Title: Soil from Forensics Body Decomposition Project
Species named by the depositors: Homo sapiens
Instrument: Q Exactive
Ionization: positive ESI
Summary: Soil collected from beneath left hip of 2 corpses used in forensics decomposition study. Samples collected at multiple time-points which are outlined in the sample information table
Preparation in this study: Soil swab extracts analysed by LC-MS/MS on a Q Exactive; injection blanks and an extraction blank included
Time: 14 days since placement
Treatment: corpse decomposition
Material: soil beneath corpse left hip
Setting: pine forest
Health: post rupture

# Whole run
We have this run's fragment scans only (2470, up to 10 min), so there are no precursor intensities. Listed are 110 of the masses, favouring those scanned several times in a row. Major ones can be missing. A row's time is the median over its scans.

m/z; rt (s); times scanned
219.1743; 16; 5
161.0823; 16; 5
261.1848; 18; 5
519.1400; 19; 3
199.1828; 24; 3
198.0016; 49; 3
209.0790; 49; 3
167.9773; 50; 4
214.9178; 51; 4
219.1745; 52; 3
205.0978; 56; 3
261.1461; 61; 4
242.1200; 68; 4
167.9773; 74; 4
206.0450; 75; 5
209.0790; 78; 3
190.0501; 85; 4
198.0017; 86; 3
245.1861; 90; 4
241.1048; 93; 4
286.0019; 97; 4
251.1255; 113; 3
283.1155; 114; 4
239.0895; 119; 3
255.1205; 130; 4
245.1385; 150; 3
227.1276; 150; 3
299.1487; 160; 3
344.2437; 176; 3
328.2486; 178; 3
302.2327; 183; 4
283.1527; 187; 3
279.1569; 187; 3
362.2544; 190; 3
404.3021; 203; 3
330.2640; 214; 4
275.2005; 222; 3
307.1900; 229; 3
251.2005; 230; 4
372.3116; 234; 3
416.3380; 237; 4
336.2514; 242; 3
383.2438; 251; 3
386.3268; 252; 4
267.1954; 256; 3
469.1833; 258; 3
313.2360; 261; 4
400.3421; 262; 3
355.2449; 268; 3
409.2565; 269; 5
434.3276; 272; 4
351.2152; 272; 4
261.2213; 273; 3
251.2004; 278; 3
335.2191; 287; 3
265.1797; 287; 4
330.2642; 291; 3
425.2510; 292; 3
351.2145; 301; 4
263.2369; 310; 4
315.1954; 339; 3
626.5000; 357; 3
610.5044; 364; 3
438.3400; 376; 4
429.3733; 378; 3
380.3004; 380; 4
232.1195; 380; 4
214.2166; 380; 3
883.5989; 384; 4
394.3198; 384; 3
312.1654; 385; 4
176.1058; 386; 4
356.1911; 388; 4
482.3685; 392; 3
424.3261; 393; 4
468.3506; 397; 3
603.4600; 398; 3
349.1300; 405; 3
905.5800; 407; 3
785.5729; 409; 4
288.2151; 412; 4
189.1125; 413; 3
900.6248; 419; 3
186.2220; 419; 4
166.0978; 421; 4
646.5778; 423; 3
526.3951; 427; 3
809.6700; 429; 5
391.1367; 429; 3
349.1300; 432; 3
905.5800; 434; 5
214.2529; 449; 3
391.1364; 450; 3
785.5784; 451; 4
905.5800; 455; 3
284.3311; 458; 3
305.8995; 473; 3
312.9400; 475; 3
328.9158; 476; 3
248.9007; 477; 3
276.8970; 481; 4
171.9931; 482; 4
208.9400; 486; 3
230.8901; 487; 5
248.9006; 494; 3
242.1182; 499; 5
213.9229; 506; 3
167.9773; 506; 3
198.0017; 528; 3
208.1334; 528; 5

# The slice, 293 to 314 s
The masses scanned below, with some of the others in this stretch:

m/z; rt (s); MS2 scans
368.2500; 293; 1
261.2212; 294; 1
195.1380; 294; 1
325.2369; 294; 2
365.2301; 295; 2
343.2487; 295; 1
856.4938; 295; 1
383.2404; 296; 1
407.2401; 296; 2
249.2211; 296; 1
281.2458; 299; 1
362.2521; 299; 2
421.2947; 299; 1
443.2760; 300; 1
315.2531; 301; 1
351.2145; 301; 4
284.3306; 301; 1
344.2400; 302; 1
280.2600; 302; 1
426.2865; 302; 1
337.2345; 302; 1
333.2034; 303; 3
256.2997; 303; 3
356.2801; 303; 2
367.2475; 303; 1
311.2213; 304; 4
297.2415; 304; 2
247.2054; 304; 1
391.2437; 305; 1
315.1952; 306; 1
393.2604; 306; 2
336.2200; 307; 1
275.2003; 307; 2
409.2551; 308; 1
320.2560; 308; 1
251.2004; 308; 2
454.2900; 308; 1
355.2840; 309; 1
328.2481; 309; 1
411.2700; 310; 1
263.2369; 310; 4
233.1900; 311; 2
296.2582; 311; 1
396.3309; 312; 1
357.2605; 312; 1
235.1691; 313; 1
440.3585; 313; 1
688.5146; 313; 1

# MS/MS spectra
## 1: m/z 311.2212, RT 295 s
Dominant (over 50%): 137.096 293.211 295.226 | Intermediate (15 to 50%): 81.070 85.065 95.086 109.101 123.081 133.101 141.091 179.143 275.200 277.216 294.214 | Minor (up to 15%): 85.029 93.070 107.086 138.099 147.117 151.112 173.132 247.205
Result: Composition C18H31O4+; not identified further.
Peak formulas, by exact mass:
- 81.070: C6H9+
- 85.029: C4H5O2+
- 85.065: C5H9O+
- 93.070: C7H9+
- 95.086: C7H11+
- 107.086: C8H11+
- 109.101: C8H13+
- 123.081: C8H11O+ (loss of C10H20O3)
- 137.096: C9H13O+ (loss of C9H18O3)
- 141.091: C8H13O2+ (loss of C10H18O2)
- 147.117: C11H15+ (loss of C7H16O4)
- 151.112: C10H15O+ (loss of C8H16O3)
- 179.143: C12H19O+ (loss of C6H12O3)
- 247.205: C17H27O+ (loss of CH2O2 + H2O)
- 275.200: C18H27O2+ (loss of 2 H2O)
- 293.211: C18H29O3+ (loss of H2O)

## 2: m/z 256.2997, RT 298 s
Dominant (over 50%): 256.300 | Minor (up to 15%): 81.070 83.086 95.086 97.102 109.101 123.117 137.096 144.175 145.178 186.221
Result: Composition C17H38N+; not identified further. Class: Organonitrogen compounds.
Peak formulas, by exact mass:
- 83.086: C6H11+
- 97.102: C7H13+
- 144.175: C9H22N+ (loss of C8H16)
- 186.221: C12H28N+ (loss of C5H10)
- 256.300: C17H38N+ precursor

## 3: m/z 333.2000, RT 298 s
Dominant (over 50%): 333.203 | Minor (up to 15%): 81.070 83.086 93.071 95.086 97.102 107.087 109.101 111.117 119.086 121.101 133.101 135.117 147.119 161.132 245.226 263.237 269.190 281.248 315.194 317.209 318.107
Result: By mass alone: 161.132 C12H17+, 119.086 C9H11+, 111.117 C8H15+, 109.101 C8H13+, 97.102 C7H13+, 95.086 C7H11+, 83.086 C6H11+, 81.070 C6H9+.

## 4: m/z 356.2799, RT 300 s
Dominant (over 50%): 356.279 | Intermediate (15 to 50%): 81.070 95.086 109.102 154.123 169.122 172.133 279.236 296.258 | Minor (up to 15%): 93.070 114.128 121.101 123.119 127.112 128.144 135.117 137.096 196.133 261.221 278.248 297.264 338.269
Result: Composition C20H38NO4+; not identified further.
Peak formulas, by exact mass:
- 81.070: C6H9+
- 93.070: C7H9+
- 95.086: C7H11+
- 109.102: C8H13+
- 114.128: C7H16N+
- 127.112: C8H15O+
- 128.144: C8H18N+
- 137.096: C9H13O+
- 154.123: C9H16NO+
- 169.122: C10H17O2+ (loss of C10H21NO2)
- 172.133: C9H18NO2+ (loss of C11H20O2)
- 196.133: C11H18NO2+ (loss of C9H20O2)
- 261.221: C18H29O+
- 278.248: C18H32NO+ (loss of C2H6O3)
- 296.258: C18H34NO2+ (loss of C2H4O2)
- 338.269: C20H36NO3+ (loss of H2O)
- 356.279: C20H38NO4+ precursor

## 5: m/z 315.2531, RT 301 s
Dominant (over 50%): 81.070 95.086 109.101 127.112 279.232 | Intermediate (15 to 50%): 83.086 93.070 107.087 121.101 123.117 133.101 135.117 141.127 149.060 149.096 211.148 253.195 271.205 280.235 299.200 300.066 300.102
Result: C18H35O4+; most likely C18H34O4 as [M+H]+. No structure assigned. Class: Fatty Acyls.
Peak formulas, by exact mass:
- 81.070: C6H9+
- 83.086: C6H11+
- 93.070: C7H9+
- 95.086: C7H11+
- 109.101: C8H13+
- 123.117: C9H15+ (loss of C9H20O4)
- 127.112: C8H15O+ (loss of C10H20O3)
- 141.127: C9H17O+ (loss of C9H18O3)
- 149.096: C10H13O+
- 279.232: C18H31O2+ (loss of 2 H2O)

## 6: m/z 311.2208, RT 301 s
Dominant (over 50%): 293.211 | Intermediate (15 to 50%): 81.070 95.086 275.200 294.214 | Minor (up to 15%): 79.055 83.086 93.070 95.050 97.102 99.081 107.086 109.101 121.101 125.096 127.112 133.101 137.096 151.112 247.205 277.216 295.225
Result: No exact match. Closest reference: FA 18:2;O ([M+H]+ 297.2424), shifted by +13.9793 (+O -H2). Formula C18H30O4, [M+H]+. The link is tentative.
Peak formulas, by exact mass:
- 79.055: C6H7+
- 81.070: C6H9+
- 83.086: C6H11+
- 93.070: C7H9+
- 95.050: C6H7O+
- 95.086: C7H11+
- 97.102: C7H13+
- 99.081: C6H11O+
- 107.086: C8H11+
- 109.101: C8H13+
- 127.112: C8H15O+ (loss of C10H16O3)
- 137.096: C9H13O+ (loss of C9H18O3)
- 151.112: C10H15O+ (loss of C8H16O3)
- 247.205: C17H27O+ (loss of CH2O2 + H2O)
- 275.200: C18H27O2+ (loss of 2 H2O)
- 293.211: C18H29O3+ (loss of H2O)

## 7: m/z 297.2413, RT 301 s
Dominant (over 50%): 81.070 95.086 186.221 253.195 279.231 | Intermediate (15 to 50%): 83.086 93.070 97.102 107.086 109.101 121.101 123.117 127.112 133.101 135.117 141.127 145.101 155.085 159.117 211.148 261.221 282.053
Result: Elutes with scan 5, and the two masses fit one molecule, C18H34O4, as [M+H]+ there and [M+H-H2O]+ here. So this ion is probably C18H33O3+.
Peak formulas, by exact mass:
- 81.070: C6H9+
- 83.086: C6H11+
- 93.070: C7H9+
- 95.086: C7H11+
- 97.102: C7H13+
- 107.086: C8H11+ (loss of C10H22O3)
- 109.101: C8H13+ (loss of C10H20O3)
- 123.117: C9H15+ (loss of C9H18O3)
- 127.112: C8H15O+ (loss of C10H18O2)
- 141.127: C9H17O+ (loss of C9H16O2)
- 145.101: C11H13+
- 159.117: C12H15+
- 261.221: C18H29O+ (loss of 2 H2O)
- 279.231: C18H31O2+ (loss of H2O)

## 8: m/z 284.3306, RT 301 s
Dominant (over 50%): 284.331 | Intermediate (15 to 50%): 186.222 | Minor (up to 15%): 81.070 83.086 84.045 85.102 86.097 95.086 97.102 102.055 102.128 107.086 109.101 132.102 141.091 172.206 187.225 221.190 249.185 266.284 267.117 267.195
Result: Best ion formula, uncertain: C19H42N+. Class: Organonitrogen compounds.
Peak formulas, by exact mass:
- 83.086: C6H11+
- 85.102: C6H13+ (loss of C13H29N)
- 86.097: C5H12N+ (loss of C14H30)
- 97.102: C7H13+
- 102.128: C6H16N+ (loss of C13H26)
- 172.206: C11H26N+ (loss of C8H16)
- 186.222: C12H28N+ (loss of C7H14)
- 284.331: C19H42N+ precursor

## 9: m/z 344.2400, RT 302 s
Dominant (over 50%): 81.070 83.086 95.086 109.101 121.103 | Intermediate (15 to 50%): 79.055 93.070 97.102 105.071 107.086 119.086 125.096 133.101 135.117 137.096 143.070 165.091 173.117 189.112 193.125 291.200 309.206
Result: By mass alone: 119.086 C9H11+, 109.101 C8H13+, 107.086 C8H11+, 97.102 C7H13+, 95.086 C7H11+, 93.070 C7H9+, 83.086 C6H11+, 81.070 C6H9+, 79.055 C6H7+.

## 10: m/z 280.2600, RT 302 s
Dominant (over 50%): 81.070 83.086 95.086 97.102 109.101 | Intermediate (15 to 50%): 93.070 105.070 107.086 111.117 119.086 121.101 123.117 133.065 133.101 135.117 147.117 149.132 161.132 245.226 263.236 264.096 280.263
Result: Not annotated.

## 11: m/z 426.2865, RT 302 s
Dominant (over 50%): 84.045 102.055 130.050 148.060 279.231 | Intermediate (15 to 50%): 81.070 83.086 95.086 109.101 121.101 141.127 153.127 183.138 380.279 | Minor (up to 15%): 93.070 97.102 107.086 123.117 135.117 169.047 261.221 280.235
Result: C23H40NO6+; most likely C23H39NO6 as [M+H]+. No structure assigned. Class: Carboxylic acids and derivatives.
Peak formulas, by exact mass:
- 81.070: C6H9+
- 83.086: C6H11+
- 84.045: C4H6NO+
- 93.070: C7H9+
- 95.086: C7H11+
- 97.102: C7H13+
- 102.055: C4H8NO2+
- 107.086: C8H11+
- 109.101: C8H13+
- 123.117: C9H15+
- 130.050: C5H8NO3+
- 141.127: C9H17O+
- 148.060: C5H10NO4+
- 153.127: C10H17O+
- 183.138: C11H19O2+
- 261.221: C18H29O+ (loss of C5H11NO5)
- 279.231: C18H31O2+ (loss of C5H9NO4)
- 380.279: C22H38NO4+ (loss of CH2O2)

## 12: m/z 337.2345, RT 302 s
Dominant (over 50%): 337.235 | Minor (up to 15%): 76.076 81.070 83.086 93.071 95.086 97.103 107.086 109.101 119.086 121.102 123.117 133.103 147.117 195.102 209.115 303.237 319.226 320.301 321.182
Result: Appears at about the same time as scan 5, and the two masses fit one molecule, C18H34O4, as [M+H]+ there and [M+Na]+ here. That would make the ion C18H34NaO4+.
Peak formulas, by exact mass:
- 81.070: C6H9+
- 83.086: C6H11+
- 95.086: C7H11+
- 107.086: C8H11+
- 109.101: C8H13+
- 119.086: C9H11+
- 123.117: C9H15+
- 147.117: C11H15+
- 209.115: C10H18NaO3+ (loss of C8H16O)
- 319.226: C18H32NaO3+ (loss of H2O)
- 337.235: C18H34NaO4+ precursor

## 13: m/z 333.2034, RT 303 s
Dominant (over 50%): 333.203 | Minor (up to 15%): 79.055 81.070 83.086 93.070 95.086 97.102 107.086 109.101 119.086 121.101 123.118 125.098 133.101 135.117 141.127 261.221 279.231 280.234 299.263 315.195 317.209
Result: C18H30NaO4+; most likely C18H30O4 as [M+Na]+. No structure assigned.
Peak formulas, by exact mass:
- 79.055: C6H7+
- 81.070: C6H9+
- 83.086: C6H11+
- 93.070: C7H9+
- 95.086: C7H11+
- 97.102: C7H13+
- 107.086: C8H11+
- 109.101: C8H13+
- 119.086: C9H11+
- 141.127: C9H17O+ (loss of C9H13NaO3)
- 315.195: C18H28NaO3+ (loss of H2O)
- 333.203: C18H30NaO4+ precursor

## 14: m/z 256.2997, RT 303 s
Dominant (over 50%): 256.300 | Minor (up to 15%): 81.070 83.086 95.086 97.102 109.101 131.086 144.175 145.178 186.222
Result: Composition C17H38N+; not identified further. Class: Organonitrogen compounds.
Peak formulas, by exact mass:
- 83.086: C6H11+
- 97.102: C7H13+
- 144.175: C9H22N+ (loss of C8H16)
- 186.222: C12H28N+ (loss of C5H10)
- 256.300: C17H38N+ precursor

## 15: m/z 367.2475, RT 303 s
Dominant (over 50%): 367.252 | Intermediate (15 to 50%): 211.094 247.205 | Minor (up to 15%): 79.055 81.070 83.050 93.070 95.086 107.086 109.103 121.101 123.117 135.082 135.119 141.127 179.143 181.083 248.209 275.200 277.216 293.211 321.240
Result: By mass alone: 123.117 C9H15+, 107.086 C8H11+, 95.086 C7H11+, 93.070 C7H9+, 83.050 C5H7O+, 81.070 C6H9+, 79.055 C6H7+.

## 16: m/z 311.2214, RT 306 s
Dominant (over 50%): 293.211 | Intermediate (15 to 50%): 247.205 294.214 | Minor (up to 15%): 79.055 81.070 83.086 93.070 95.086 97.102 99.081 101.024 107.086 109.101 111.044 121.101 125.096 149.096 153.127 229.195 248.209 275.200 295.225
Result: Composition C18H31O4+; not identified further.
Peak formulas, by exact mass:
- 79.055: C6H7+
- 81.070: C6H9+
- 83.086: C6H11+
- 93.070: C7H9+
- 95.086: C7H11+
- 97.102: C7H13+
- 99.081: C6H11O+
- 101.024: C4H5O3+
- 107.086: C8H11+
- 109.101: C8H13+
- 111.044: C6H7O2+
- 125.096: C8H13O+ (loss of C10H18O3)
- 149.096: C10H13O+ (loss of C8H18O3)
- 153.127: C10H17O+ (loss of C8H14O3)
- 229.195: C17H25+
- 247.205: C17H27O+ (loss of CH2O2 + H2O)
- 275.200: C18H27O2+ (loss of 2 H2O)
- 293.211: C18H29O3+ (loss of H2O)

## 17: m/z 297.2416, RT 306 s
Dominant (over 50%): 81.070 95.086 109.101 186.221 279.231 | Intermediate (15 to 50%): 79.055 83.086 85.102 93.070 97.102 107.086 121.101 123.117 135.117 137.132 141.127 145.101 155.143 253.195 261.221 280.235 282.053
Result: Appears at about the same time as scan 5, and the two masses fit one molecule, C18H34O4, as [M+H]+ there and [M+H-H2O]+ here. So this ion is probably C18H33O3+.
Peak formulas, by exact mass:
- 79.055: C6H7+
- 81.070: C6H9+
- 83.086: C6H11+
- 85.102: C6H13+
- 93.070: C7H9+
- 95.086: C7H11+
- 97.102: C7H13+
- 107.086: C8H11+ (loss of C10H22O3)
- 109.101: C8H13+ (loss of C10H20O3)
- 123.117: C9H15+ (loss of C9H18O3)
- 137.132: C10H17+ (loss of C8H16O3)
- 141.127: C9H17O+ (loss of C9H16O2)
- 145.101: C11H13+
- 155.143: C10H19O+ (loss of C8H14O2)
- 261.221: C18H29O+ (loss of 2 H2O)
- 279.231: C18H31O2+ (loss of H2O)

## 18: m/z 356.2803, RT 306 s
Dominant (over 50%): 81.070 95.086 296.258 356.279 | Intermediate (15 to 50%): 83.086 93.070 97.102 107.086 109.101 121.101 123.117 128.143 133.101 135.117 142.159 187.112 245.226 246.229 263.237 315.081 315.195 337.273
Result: Best ion formula, uncertain: C20H38NO4+.
Peak formulas, by exact mass:
- 81.070: C6H9+
- 83.086: C6H11+
- 93.070: C7H9+
- 95.086: C7H11+
- 97.102: C7H13+
- 107.086: C8H11+
- 109.101: C8H13+
- 123.117: C9H15+
- 128.143: C8H18N+
- 142.159: C9H20N+
- 187.112: C13H15O+
- 245.226: C18H29+
- 263.237: C18H31O+ (loss of C2H7NO3)
- 296.258: C18H34NO2+ (loss of C2H4O2)
- 356.279: C20H38NO4+ precursor

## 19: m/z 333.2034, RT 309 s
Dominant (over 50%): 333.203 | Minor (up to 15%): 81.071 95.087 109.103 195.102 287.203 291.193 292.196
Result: Best ion formula, uncertain: C18H30NaO4+. This scan alone may not settle the call.

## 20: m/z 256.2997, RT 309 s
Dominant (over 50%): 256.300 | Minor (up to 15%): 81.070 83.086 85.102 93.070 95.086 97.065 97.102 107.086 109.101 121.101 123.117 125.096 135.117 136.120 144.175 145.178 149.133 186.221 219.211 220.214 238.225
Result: Composition C17H38N+; not identified further. Class: Organonitrogen compounds.
Peak formulas, by exact mass:
- 83.086: C6H11+
- 85.102: C6H13+ (loss of C11H25N)
- 97.102: C7H13+
- 144.175: C9H22N+ (loss of C8H16)
- 186.221: C12H28N+ (loss of C5H10)
- 256.300: C17H38N+ precursor

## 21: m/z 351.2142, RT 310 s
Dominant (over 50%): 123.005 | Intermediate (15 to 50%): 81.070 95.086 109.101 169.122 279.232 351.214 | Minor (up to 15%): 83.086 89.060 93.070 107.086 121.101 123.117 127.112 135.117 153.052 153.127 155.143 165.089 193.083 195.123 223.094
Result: C18H32NaO5+; most likely C18H32O5 as [M+Na]+. No structure assigned. Another ion of the same compound would help confirm this.
Peak formulas, by exact mass:
- 81.070: C6H9+
- 83.086: C6H11+
- 93.070: C7H9+
- 95.086: C7H11+
- 107.086: C8H11+
- 109.101: C8H13+
- 123.005: C4H4NaO3+
- 123.117: C9H15+
- 127.112: C8H15O+
- 153.052: C6H10NaO3+ (loss of C12H22O2)
- 153.127: C10H17O+ (loss of C8H15NaO4)
- 155.143: C10H19O+ (loss of C8H13NaO4)
- 165.089: C8H14NaO2+ (loss of C10H18O3)
- 169.122: C10H17O2+ (loss of C8H15NaO3)
- 193.083: C9H14NaO3+ (loss of C9H18O2)
- 195.123: C8H19O5+ (loss of C10H13Na)
- 223.094: C10H16NaO4+ (loss of C8H16O)
- 351.214: C18H32NaO5+ precursor

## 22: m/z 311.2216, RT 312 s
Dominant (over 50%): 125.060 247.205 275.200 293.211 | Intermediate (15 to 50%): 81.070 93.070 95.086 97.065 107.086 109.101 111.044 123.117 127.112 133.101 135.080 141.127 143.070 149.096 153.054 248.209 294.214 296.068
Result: Composition C18H31O4+; not identified further.
Peak formulas, by exact mass:
- 81.070: C6H9+
- 93.070: C7H9+
- 95.086: C7H11+
- 97.065: C6H9O+
- 107.086: C8H11+
- 109.101: C8H13+
- 111.044: C6H7O2+
- 123.117: C9H15+ (loss of C9H16O4)
- 125.060: C7H9O2+ (loss of C11H22O2)
- 127.112: C8H15O+ (loss of C10H16O3)
- 135.080: C9H11O+ (loss of C9H20O3)
- 141.127: C9H17O+ (loss of C9H14O3)
- 143.070: C7H11O3+ (loss of C11H20O)
- 149.096: C10H13O+ (loss of C8H18O3)
- 153.054: C8H9O3+ (loss of C10H22O)
- 247.205: C17H27O+ (loss of CH2O2 + H2O)
- 275.200: C18H27O2+ (loss of 2 H2O)
- 293.211: C18H29O3+ (loss of H2O)

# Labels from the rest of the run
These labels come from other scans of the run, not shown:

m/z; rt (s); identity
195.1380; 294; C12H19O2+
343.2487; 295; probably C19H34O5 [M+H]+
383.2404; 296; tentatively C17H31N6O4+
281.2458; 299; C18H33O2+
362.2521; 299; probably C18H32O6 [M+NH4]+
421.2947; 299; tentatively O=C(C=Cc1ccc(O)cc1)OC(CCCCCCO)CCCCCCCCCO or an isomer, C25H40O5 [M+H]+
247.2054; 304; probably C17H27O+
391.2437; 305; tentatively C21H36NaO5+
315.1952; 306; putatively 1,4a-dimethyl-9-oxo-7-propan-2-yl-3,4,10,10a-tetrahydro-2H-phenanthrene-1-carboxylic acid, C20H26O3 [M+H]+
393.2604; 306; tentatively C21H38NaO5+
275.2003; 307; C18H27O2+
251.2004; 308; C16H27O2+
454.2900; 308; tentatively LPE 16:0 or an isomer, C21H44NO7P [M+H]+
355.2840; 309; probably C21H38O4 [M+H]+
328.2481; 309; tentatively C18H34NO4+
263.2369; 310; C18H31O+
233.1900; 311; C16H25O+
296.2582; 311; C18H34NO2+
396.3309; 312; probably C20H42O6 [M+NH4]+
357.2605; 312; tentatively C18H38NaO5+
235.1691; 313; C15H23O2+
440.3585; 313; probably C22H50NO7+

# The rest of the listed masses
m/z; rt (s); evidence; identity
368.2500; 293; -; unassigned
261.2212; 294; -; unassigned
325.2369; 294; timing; probably [M+H-H2O]+ of the molecule that gives 343.2487 (C19H34O5)
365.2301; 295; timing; probably [M+Na]+ of the molecule that gives 343.2487 (C19H34O5)
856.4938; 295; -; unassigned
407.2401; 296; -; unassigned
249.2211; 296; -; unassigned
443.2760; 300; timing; probably [M+Na]+ of the molecule that gives 421.2947 (tentatively O=C(C=Cc1ccc(O)cc1)OC(CCCCCCO)CCCCCCCCCO or an isomer)
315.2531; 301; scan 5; probably C18H34O4 [M+H]+
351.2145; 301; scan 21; probably C18H32O5 [M+Na]+
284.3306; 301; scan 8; tentatively C19H42N+
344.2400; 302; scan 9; unassigned
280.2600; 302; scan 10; unassigned
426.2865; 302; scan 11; probably C23H39NO6 [M+H]+
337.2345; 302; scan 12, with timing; probably [M+Na]+ of the molecule that gives 315.2531 (C18H34O4)
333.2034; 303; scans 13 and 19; probably C18H30O4 [M+Na]+
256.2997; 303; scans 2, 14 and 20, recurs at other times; C17H38N+ (perhaps background, or a peak's tail)
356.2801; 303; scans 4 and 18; C20H38NO4+
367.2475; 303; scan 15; unassigned
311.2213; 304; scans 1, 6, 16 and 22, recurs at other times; probably C18H30O4 [M+H]+ (perhaps background, or a peak's tail)
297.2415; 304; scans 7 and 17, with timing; probably [M+H-H2O]+ of the molecule that gives 315.2531 (C18H34O4)
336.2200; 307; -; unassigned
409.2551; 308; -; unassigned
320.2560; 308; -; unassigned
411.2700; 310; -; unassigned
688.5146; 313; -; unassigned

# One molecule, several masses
- At 295 s, 3 masses probably come from one molecule, C19H34O5: 343.2487 [M+H]+, 365.2301 [M+Na]+ and 325.2369 [M+H-H2O]+.
- At 299 s, 2 masses probably come from one molecule, tentatively O=C(C=Cc1ccc(O)cc1)OC(CCCCCCO)CCCCCCCCCO or an isomer (C25H40O5): 421.2947 [M+H]+ and 443.2760 [M+Na]+.
- At 301 s, 3 masses probably come from one molecule, C18H34O4: 315.2531 [M+H]+, 337.2345 [M+Na]+ and 297.2415 [M+H-H2O]+.